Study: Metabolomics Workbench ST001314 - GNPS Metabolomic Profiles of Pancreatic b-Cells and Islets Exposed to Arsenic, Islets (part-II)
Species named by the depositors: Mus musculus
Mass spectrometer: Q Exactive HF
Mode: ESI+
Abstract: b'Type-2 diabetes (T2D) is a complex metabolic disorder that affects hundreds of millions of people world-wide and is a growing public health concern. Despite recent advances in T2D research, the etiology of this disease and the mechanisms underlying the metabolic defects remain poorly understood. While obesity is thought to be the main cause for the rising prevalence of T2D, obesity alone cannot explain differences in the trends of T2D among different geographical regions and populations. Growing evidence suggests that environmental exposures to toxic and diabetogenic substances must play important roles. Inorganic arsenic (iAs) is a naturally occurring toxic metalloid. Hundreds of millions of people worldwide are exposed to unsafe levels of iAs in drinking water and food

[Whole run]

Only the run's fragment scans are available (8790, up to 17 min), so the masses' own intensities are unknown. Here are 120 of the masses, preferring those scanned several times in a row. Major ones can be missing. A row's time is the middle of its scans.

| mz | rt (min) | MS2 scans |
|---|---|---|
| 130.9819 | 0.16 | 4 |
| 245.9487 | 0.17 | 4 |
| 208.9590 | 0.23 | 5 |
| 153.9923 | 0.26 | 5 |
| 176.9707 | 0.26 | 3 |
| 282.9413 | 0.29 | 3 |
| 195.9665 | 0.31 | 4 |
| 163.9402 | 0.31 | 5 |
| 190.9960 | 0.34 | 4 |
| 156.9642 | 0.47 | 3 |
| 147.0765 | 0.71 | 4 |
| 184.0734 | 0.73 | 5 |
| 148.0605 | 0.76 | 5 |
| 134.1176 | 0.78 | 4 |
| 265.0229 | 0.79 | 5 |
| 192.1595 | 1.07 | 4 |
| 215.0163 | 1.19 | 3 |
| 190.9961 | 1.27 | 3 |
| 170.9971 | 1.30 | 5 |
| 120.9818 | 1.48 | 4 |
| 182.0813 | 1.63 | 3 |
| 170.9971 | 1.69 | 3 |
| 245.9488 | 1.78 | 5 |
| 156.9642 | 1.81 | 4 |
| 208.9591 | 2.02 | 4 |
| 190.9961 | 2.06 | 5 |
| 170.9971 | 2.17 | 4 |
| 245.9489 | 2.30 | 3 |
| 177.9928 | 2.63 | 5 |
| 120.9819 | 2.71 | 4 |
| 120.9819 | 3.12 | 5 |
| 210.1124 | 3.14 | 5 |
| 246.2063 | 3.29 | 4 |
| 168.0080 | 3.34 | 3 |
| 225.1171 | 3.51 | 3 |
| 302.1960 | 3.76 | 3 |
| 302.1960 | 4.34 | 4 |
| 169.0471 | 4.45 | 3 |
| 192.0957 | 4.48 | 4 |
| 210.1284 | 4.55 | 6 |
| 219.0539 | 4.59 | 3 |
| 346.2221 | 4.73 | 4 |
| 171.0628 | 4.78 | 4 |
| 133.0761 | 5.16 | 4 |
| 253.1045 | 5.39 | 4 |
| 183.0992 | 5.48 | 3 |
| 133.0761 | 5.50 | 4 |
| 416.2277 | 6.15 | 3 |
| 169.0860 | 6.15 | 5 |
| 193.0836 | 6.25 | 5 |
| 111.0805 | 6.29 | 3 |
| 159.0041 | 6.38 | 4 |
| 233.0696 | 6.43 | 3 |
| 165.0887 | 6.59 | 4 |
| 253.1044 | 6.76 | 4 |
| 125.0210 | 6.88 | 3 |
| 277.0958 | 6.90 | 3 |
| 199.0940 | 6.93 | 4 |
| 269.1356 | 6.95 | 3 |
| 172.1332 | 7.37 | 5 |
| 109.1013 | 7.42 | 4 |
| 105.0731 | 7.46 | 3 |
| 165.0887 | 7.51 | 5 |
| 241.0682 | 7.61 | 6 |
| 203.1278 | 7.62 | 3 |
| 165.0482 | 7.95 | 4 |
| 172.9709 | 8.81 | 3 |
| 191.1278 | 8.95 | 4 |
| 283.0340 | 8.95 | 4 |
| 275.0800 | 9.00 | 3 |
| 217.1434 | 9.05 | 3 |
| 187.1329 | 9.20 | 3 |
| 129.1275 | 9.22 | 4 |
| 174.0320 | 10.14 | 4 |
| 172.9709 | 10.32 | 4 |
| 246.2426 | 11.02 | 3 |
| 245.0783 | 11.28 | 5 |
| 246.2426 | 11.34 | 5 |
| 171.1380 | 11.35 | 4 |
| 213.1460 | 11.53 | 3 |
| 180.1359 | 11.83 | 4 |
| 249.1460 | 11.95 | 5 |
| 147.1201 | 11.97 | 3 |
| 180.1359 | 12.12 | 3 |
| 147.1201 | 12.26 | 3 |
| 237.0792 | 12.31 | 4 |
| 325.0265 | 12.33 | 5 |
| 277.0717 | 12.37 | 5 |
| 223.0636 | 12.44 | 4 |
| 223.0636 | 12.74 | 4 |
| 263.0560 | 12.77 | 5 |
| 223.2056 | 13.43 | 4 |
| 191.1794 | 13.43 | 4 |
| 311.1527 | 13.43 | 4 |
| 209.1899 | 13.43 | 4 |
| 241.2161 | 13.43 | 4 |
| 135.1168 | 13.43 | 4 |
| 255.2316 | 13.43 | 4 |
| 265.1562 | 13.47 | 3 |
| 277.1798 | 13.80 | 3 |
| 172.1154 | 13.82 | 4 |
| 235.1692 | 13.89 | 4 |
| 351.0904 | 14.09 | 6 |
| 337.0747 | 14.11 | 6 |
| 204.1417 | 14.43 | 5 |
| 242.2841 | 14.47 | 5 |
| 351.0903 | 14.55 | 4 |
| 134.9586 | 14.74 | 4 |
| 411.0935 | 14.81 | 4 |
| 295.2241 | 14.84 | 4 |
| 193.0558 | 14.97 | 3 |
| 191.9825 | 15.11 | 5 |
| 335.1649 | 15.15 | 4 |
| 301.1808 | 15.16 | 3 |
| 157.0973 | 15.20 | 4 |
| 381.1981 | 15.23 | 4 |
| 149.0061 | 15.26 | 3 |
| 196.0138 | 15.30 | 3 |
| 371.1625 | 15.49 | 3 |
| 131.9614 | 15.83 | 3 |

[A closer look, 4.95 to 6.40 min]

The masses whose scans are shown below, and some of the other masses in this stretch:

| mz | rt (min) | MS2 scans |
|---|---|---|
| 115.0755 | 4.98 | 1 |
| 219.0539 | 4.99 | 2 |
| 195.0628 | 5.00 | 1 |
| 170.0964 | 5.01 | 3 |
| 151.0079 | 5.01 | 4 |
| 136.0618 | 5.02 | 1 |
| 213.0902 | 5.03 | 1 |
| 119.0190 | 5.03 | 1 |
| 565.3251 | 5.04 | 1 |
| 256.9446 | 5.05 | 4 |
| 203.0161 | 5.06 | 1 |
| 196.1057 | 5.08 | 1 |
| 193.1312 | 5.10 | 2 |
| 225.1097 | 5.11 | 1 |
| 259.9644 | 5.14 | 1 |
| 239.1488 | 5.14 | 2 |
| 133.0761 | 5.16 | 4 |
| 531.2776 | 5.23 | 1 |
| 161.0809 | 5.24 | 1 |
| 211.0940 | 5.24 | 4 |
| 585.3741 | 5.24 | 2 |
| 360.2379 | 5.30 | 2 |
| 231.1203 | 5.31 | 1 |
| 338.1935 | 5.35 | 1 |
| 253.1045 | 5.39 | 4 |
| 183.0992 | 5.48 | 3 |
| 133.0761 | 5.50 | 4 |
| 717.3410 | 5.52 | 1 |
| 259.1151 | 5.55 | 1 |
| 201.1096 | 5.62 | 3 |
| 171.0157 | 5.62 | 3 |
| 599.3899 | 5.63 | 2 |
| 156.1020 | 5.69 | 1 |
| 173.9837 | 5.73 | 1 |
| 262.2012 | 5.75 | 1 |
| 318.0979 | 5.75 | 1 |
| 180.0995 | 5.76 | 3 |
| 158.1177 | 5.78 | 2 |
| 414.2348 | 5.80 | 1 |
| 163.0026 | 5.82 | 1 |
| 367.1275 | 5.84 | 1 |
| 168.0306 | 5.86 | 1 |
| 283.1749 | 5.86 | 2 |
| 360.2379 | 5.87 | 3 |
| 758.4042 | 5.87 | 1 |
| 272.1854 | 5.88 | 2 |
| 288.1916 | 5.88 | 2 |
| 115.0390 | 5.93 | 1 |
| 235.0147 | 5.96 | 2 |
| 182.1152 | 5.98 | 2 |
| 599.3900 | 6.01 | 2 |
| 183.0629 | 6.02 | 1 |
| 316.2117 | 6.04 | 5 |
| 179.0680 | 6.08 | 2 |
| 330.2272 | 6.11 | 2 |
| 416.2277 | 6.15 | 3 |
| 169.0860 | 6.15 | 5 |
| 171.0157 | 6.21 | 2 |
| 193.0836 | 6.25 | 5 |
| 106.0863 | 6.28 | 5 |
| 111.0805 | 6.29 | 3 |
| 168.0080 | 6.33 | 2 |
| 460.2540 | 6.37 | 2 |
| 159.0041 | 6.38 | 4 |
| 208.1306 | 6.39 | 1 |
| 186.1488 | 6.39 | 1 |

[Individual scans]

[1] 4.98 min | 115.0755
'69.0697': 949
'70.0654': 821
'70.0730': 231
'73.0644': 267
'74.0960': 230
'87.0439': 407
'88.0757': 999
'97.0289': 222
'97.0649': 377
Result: Precursor loses H2O to 97.0649, C2H4 to 87.0439, C2H2O to 73.0644, CH2O2 to 69.0697.

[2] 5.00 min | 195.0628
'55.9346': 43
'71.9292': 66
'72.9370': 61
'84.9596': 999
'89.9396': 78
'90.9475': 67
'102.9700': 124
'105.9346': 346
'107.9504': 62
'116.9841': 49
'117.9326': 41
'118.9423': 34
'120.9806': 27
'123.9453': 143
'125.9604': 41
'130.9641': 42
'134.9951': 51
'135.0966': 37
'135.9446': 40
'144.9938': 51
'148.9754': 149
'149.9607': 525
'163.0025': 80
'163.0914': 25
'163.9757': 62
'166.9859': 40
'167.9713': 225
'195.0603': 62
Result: Likely inorganic or metal-containing ion.

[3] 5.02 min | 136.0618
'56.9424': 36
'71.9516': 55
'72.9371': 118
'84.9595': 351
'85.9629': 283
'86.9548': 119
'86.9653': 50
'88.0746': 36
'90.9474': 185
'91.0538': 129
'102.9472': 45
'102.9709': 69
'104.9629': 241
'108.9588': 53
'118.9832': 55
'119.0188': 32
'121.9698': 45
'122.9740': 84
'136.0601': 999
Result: Likely inorganic or metal-containing ion.

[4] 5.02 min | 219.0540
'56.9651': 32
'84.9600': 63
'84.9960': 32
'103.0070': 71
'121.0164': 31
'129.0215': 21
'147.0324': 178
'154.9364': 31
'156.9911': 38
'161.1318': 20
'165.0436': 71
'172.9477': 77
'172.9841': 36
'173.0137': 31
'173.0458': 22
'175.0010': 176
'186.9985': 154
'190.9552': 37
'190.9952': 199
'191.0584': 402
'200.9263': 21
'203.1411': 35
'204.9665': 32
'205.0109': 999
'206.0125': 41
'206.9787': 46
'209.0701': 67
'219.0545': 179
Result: Likely calcium adduct ion: CaC7H15O5+. This scan alone may not settle the call.

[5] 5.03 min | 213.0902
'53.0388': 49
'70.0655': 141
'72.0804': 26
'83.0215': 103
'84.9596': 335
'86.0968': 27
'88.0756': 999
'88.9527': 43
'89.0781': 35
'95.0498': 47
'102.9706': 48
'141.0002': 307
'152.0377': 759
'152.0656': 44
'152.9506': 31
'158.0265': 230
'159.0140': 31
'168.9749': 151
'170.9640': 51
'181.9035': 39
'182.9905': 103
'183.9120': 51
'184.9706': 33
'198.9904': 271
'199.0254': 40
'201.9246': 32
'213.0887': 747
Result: Tentatively 2-[2-(2-hydroxyethylamino)ethylamino]ethanesulfonic acid, O=S(=O)(O)CCNCCNCCO or a related isomer (C6H16N2O4S, [M+H]+).
Peaks: 213.0887 precursor | 152.0377 C4H10NO3S+ (C2H7NO lost) | 95.0498 C6H7O+ | 88.0756 C4H10NO+ (C2H7NO3S lost) | 70.0655 C4H8N+ | 53.0388 C4H5+
Ranked candidates for C6H16N2O4S [M+H]+: 2-[2-(2-hydroxyethylamino)ethylamino]ethanesulfonic acid, O=S(=O)(O)CCNCCNCCO 36% | something else 64%

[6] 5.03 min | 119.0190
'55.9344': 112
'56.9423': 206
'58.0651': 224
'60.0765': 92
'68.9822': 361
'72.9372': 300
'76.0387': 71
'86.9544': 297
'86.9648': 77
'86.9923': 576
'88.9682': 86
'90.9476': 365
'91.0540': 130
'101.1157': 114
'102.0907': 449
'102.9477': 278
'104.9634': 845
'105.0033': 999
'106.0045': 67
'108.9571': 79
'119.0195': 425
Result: Precursor loses CH4O to 86.9923.

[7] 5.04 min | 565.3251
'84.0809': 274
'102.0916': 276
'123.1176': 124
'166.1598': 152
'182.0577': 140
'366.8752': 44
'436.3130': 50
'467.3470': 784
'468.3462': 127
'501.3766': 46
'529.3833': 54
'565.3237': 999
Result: Formula candidates: C26H50N2O9P+, score 0.11. Precursor loses H3PO4 to 467.3470.

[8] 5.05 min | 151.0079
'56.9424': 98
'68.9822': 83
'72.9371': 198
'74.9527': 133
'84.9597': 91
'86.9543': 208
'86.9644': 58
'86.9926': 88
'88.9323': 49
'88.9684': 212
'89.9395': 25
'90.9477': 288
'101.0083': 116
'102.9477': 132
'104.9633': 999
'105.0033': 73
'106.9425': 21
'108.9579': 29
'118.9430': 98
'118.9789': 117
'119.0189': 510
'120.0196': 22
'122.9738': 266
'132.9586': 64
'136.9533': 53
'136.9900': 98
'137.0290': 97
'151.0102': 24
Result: Likely inorganic or metal-containing ion.

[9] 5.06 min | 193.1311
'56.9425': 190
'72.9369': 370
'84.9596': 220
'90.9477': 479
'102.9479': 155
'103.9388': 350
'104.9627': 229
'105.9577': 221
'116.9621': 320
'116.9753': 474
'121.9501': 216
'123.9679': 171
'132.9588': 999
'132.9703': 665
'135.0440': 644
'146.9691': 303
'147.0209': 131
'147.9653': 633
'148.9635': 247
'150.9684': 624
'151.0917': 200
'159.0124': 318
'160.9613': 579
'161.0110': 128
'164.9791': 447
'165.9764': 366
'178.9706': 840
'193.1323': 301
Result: Likely inorganic or metal-containing ion. This scan alone may not settle the call.

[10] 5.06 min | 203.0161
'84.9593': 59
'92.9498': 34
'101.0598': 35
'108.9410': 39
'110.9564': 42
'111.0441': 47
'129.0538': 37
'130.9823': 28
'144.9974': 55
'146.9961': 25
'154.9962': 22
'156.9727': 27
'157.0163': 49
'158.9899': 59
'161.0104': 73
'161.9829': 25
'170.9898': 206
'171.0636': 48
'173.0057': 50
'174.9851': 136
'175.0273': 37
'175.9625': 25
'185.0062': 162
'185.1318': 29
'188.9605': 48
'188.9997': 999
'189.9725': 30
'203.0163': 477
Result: Likely calcium adduct ion: CaC5H11N2O2S+.

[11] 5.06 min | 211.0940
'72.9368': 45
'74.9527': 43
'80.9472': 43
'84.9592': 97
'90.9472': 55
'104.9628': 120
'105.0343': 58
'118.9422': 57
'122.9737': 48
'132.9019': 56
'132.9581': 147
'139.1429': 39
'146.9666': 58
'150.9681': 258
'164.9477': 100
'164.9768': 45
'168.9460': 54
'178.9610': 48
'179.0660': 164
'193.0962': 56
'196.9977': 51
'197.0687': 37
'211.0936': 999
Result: Likely inorganic or metal-containing ion.

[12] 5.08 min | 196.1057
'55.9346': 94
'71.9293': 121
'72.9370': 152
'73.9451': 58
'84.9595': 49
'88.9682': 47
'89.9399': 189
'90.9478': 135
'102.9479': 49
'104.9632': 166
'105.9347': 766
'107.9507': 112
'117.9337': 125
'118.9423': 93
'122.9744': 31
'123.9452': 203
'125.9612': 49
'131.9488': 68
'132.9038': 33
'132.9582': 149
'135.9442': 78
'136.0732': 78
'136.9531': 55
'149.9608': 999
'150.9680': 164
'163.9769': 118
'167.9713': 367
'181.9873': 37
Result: Likely inorganic or metal-containing ion.

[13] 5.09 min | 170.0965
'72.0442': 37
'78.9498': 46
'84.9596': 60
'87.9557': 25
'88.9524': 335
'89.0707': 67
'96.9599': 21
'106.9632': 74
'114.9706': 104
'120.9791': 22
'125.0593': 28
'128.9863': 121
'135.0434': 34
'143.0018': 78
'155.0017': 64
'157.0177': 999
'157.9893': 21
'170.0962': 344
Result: Tentative composition C12H12N+. Some main peaks are unassigned, so the spectrum may be mixed.

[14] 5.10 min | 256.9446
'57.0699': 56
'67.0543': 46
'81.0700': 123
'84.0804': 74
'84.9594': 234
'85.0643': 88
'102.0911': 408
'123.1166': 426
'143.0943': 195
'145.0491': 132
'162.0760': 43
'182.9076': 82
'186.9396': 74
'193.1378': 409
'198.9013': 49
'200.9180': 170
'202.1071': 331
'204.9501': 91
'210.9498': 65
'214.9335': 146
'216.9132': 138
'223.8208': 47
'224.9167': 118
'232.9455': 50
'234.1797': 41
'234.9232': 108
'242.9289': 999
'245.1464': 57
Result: Likely inorganic or metal-containing ion. This scan alone may not settle the call.

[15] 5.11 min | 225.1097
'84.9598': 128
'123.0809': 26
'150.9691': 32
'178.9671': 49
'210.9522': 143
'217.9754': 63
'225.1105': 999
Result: Ion formula C10H18NaO4+; adduct and structure open. This scan alone may not settle the call.

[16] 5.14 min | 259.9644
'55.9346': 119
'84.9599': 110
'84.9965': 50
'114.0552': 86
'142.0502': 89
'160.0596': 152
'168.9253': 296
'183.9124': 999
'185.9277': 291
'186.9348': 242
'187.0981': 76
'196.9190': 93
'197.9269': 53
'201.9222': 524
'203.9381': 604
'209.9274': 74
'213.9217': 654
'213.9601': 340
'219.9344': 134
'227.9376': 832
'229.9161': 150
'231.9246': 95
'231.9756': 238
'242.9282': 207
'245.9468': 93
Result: Likely inorganic or metal-containing ion.

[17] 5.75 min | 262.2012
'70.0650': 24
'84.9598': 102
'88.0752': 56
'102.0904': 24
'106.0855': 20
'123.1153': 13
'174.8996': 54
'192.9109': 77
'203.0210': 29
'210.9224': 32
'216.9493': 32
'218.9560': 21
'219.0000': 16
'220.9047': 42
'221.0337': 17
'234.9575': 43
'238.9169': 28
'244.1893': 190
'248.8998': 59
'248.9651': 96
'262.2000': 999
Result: Tentative composition C13H28NO4+.

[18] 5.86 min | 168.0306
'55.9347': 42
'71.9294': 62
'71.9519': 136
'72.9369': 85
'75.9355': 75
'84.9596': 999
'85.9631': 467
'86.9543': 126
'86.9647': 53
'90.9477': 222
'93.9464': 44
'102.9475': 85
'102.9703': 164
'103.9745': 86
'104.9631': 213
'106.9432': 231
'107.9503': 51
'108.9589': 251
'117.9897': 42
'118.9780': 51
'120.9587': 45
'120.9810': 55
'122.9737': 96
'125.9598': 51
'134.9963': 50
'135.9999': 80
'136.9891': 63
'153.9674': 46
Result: Likely inorganic or metal-containing ion.

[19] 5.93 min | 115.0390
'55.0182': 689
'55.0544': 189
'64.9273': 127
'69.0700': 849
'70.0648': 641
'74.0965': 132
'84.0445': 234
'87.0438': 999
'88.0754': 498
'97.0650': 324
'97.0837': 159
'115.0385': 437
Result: Precursor loses CO to 87.0438, C2H4O2 to 55.0182.

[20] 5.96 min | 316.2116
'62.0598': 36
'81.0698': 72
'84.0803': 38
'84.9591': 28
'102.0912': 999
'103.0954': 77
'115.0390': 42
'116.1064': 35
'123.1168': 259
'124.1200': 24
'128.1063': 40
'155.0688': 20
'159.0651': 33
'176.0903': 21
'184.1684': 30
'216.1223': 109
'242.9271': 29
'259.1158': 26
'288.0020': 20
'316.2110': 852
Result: Ion C16H30NO5+, likely [M+H]+ of C16H29NO5; structure open. Likely class: Fatty Acyls.
Peaks: 316.2110 precursor | 216.1223 C10H18NO4+ (C6H12O lost) | 128.1063 C7H14NO+ (C9H16O4 lost) | 123.1168 C9H15+ (C7H15NO5 lost) | 115.0390 C5H7O3+ | 102.0912 C5H12NO+ | 81.0698 C6H9+
Ranked candidates for C16H29NO5 [M+H]+: COC(=O)CCC(=O)OCCN1C(C)(C)CC(O)CC1(C)C 11% | CC1(C)CC(OC(=O)CCCC(=O)O)CC(C)(C)N1CCO (in silico) 3% | COC(=O)CCC(=O)OC1CC(C)(C)N(CCO)C(C)(C)C1 (in silico) 3% | something else 83%

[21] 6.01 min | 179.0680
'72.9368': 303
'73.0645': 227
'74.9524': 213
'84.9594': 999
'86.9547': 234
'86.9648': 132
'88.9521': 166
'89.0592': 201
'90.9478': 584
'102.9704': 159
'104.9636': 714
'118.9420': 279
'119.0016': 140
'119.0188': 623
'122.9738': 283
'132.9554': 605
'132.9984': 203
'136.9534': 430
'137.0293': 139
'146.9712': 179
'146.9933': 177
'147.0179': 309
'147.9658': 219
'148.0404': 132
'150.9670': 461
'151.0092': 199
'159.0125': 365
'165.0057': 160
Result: Not annotated.

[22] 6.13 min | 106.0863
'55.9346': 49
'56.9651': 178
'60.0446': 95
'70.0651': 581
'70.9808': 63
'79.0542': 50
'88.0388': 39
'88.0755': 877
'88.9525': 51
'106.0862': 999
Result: [M+H]+ of C4H11NO2, probably Diethanolamine, OCCNCCO. Likely class: Organonitrogen compounds.
Peaks: 106.0862 precursor | 88.0755 C4H10NO+ (H2O lost) | 70.0651 C4H8N+ (2 H2O lost) | 60.0446 C2H6NO+ (C2H6O lost)
Ranked candidates for C4H11NO2 [M+H]+: Diethanolamine, OCCNCCO 90% | something else 10%

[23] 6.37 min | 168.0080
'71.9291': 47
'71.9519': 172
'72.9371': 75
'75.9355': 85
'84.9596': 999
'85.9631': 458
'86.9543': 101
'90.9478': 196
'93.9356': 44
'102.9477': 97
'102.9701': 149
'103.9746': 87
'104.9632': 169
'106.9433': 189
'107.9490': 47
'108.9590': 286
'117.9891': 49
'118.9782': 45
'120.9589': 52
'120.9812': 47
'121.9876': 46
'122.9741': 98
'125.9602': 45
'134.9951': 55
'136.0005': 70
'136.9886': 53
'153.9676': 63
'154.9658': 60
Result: Likely inorganic or metal-containing ion.

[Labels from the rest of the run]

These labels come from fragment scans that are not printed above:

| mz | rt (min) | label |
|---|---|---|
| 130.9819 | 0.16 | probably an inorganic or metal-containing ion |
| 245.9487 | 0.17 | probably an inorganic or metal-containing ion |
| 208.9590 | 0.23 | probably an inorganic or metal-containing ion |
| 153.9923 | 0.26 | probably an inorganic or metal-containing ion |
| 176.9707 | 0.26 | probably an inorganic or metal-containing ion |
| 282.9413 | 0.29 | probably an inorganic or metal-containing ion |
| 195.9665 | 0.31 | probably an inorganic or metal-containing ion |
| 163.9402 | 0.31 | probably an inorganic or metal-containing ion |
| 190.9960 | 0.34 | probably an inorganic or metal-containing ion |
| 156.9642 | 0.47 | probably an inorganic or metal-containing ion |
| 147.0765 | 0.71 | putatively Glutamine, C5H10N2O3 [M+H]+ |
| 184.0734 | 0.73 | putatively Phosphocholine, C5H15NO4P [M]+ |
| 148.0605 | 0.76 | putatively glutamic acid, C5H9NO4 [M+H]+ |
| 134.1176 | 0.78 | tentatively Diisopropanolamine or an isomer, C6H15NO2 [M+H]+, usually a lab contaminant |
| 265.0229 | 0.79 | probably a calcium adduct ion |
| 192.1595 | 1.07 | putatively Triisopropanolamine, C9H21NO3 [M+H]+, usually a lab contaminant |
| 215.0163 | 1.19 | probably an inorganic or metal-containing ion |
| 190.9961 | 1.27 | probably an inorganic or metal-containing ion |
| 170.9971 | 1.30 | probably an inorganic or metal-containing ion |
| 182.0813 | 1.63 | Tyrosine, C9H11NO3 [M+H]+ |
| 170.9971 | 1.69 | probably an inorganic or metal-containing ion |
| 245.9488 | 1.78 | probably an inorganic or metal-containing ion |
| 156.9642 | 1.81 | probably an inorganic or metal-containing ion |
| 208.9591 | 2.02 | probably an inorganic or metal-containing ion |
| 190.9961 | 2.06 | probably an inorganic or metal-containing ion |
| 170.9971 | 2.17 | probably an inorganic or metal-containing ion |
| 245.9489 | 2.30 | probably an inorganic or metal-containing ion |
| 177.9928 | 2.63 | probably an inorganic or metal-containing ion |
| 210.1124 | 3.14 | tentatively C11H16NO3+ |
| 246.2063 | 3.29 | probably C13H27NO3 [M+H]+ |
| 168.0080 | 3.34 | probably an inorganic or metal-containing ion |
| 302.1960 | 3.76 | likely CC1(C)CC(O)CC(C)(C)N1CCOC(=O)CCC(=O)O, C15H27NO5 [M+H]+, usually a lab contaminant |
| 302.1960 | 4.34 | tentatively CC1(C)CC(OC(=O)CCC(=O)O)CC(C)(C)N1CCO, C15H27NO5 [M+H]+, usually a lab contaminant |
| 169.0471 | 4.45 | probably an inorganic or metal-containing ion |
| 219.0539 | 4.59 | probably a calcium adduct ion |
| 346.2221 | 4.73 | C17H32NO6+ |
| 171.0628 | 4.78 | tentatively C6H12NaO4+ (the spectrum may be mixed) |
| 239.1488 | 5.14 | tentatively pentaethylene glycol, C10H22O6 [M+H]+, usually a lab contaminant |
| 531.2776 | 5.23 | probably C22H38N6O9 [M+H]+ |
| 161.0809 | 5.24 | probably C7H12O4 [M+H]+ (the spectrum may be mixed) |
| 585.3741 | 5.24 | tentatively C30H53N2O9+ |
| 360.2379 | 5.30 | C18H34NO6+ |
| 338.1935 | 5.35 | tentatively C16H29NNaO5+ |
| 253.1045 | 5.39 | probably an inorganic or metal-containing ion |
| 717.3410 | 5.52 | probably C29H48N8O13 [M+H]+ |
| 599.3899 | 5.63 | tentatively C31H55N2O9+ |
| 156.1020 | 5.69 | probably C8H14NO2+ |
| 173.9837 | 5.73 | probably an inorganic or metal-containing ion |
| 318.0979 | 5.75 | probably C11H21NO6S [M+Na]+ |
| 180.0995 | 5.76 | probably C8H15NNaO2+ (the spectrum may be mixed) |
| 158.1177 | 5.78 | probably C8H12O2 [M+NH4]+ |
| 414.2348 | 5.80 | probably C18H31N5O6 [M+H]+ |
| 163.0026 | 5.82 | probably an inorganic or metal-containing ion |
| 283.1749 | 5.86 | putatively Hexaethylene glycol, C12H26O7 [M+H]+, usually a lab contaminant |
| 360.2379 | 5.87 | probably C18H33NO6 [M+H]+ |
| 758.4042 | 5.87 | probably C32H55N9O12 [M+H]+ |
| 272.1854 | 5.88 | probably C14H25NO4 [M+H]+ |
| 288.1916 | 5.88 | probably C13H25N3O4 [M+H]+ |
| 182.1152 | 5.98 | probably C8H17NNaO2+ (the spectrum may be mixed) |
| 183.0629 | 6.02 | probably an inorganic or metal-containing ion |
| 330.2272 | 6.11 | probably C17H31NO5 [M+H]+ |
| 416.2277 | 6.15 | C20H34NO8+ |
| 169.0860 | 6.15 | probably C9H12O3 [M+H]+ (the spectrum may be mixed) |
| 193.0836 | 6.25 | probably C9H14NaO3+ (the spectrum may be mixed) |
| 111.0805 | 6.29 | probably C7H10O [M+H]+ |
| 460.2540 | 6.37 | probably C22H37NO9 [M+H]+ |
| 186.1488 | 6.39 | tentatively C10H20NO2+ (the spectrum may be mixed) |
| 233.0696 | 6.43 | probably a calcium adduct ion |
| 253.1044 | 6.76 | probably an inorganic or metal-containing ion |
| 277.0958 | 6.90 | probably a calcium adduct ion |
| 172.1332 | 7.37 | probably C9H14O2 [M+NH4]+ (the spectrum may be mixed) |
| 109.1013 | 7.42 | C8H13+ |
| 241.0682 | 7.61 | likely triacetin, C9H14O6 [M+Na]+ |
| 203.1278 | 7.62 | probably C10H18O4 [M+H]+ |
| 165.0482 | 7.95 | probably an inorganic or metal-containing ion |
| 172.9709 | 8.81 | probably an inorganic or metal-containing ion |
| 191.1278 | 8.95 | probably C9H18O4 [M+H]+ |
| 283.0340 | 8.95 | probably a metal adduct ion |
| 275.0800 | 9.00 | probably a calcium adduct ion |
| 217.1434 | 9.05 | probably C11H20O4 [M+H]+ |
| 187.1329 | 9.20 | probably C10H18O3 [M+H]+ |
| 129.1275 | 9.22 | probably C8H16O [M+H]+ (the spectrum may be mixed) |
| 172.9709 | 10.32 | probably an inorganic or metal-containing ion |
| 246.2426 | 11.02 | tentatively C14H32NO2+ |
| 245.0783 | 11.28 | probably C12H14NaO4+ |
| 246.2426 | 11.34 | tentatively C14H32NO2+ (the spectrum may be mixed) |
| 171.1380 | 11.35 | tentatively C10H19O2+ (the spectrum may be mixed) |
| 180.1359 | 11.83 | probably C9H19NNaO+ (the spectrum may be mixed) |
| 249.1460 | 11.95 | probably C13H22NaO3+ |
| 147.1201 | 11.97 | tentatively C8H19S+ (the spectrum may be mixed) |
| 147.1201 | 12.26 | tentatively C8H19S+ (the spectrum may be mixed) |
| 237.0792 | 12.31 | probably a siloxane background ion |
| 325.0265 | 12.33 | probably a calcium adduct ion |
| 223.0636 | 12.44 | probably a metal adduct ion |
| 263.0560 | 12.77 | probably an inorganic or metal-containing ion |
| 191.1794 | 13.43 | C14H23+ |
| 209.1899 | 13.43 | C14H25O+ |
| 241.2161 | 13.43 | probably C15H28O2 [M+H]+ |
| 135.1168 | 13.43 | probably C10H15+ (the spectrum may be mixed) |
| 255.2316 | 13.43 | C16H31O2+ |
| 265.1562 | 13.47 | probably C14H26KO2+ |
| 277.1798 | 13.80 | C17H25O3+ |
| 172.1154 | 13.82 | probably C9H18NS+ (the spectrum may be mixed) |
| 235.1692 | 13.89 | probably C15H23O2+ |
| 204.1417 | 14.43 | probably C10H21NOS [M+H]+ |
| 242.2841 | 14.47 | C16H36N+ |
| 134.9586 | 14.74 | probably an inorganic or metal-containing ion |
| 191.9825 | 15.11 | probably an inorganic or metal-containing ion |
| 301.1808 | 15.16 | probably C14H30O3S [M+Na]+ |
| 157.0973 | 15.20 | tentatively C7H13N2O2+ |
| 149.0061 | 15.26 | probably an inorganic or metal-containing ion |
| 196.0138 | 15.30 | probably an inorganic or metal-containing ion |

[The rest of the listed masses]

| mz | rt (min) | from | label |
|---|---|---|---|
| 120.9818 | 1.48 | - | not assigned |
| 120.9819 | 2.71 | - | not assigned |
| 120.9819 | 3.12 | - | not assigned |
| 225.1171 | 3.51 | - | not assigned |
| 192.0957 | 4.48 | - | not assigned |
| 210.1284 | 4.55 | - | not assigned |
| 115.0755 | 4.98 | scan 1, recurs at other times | not assigned (perhaps background, or a peak's tail) |
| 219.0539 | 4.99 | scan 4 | probably a calcium adduct ion |
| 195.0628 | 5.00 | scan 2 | probably an inorganic or metal-containing ion |
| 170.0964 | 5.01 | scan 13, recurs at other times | tentatively C12H12N+ (the spectrum may be mixed) (perhaps background, or a peak's tail) |
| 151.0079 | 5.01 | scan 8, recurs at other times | probably an inorganic or metal-containing ion (perhaps background, or a peak's tail) |
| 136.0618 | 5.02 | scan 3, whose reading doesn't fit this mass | not assigned |
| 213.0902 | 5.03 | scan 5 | tentatively 2-[2-(2-hydroxyethylamino)ethylamino]ethanesulfonic acid or an isomer, C6H16N2O4S [M+H]+, usually a lab contaminant |
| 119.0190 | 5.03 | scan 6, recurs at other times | not assigned (perhaps background, or a peak's tail) |
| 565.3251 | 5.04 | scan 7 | not assigned |
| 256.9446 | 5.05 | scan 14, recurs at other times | probably an inorganic or metal-containing ion (perhaps background, or a peak's tail) |
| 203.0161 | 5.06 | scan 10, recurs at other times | probably a calcium adduct ion (perhaps background, or a peak's tail) |
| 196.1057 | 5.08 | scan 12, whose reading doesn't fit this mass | not assigned |
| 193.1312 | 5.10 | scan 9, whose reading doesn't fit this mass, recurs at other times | not assigned (perhaps background, or a peak's tail) |
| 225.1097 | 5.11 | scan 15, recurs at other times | probably C10H18NaO4+ (perhaps background, or a peak's tail) |
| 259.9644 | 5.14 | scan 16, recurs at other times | probably an inorganic or metal-containing ion (perhaps background, or a peak's tail) |
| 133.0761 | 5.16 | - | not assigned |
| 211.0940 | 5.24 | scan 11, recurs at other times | probably an inorganic or metal-containing ion (perhaps background, or a peak's tail) |
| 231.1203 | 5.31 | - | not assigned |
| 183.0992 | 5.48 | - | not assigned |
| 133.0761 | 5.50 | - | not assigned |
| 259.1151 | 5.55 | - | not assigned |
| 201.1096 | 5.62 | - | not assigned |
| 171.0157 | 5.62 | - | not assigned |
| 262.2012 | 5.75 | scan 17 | tentatively C13H28NO4+ |
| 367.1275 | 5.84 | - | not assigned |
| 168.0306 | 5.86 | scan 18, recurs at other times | probably an inorganic or metal-containing ion (perhaps background, or a peak's tail) |
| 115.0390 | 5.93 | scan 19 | not assigned |
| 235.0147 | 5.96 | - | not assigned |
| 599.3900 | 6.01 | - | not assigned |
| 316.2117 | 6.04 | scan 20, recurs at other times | probably C16H29NO5 [M+H]+ (perhaps background, or a peak's tail) |
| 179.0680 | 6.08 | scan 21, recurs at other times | not assigned (perhaps background, or a peak's tail) |
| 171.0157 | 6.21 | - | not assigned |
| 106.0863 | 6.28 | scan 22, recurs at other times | likely Diethanolamine, C4H11NO2 [M+H]+, usually a lab contaminant (perhaps background, or a peak's tail) |
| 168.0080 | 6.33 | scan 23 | probably an inorganic or metal-containing ion |
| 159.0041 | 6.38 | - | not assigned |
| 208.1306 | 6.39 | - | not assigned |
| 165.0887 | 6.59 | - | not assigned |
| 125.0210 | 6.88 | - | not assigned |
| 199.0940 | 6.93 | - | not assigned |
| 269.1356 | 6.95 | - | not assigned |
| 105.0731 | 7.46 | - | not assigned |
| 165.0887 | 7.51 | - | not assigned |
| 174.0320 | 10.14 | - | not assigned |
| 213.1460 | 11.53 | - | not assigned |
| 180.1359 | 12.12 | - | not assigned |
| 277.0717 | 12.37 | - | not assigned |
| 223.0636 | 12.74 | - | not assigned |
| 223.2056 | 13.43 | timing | probably [M+H-H2O]+ of the molecule that gives 241.2161 (C15H28O2) |
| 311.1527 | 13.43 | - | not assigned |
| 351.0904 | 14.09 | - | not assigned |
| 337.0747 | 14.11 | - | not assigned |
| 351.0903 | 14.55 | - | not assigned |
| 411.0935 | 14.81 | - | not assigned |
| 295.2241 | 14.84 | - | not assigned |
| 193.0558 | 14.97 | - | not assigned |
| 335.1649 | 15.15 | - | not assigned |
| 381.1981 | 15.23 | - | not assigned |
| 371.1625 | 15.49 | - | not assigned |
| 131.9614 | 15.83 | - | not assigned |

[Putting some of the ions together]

- At 13.43 min, 2 masses probably come from one molecule, C15H28O2: 241.2161 [M+H]+ and 223.2056 [M+H-H2O]+.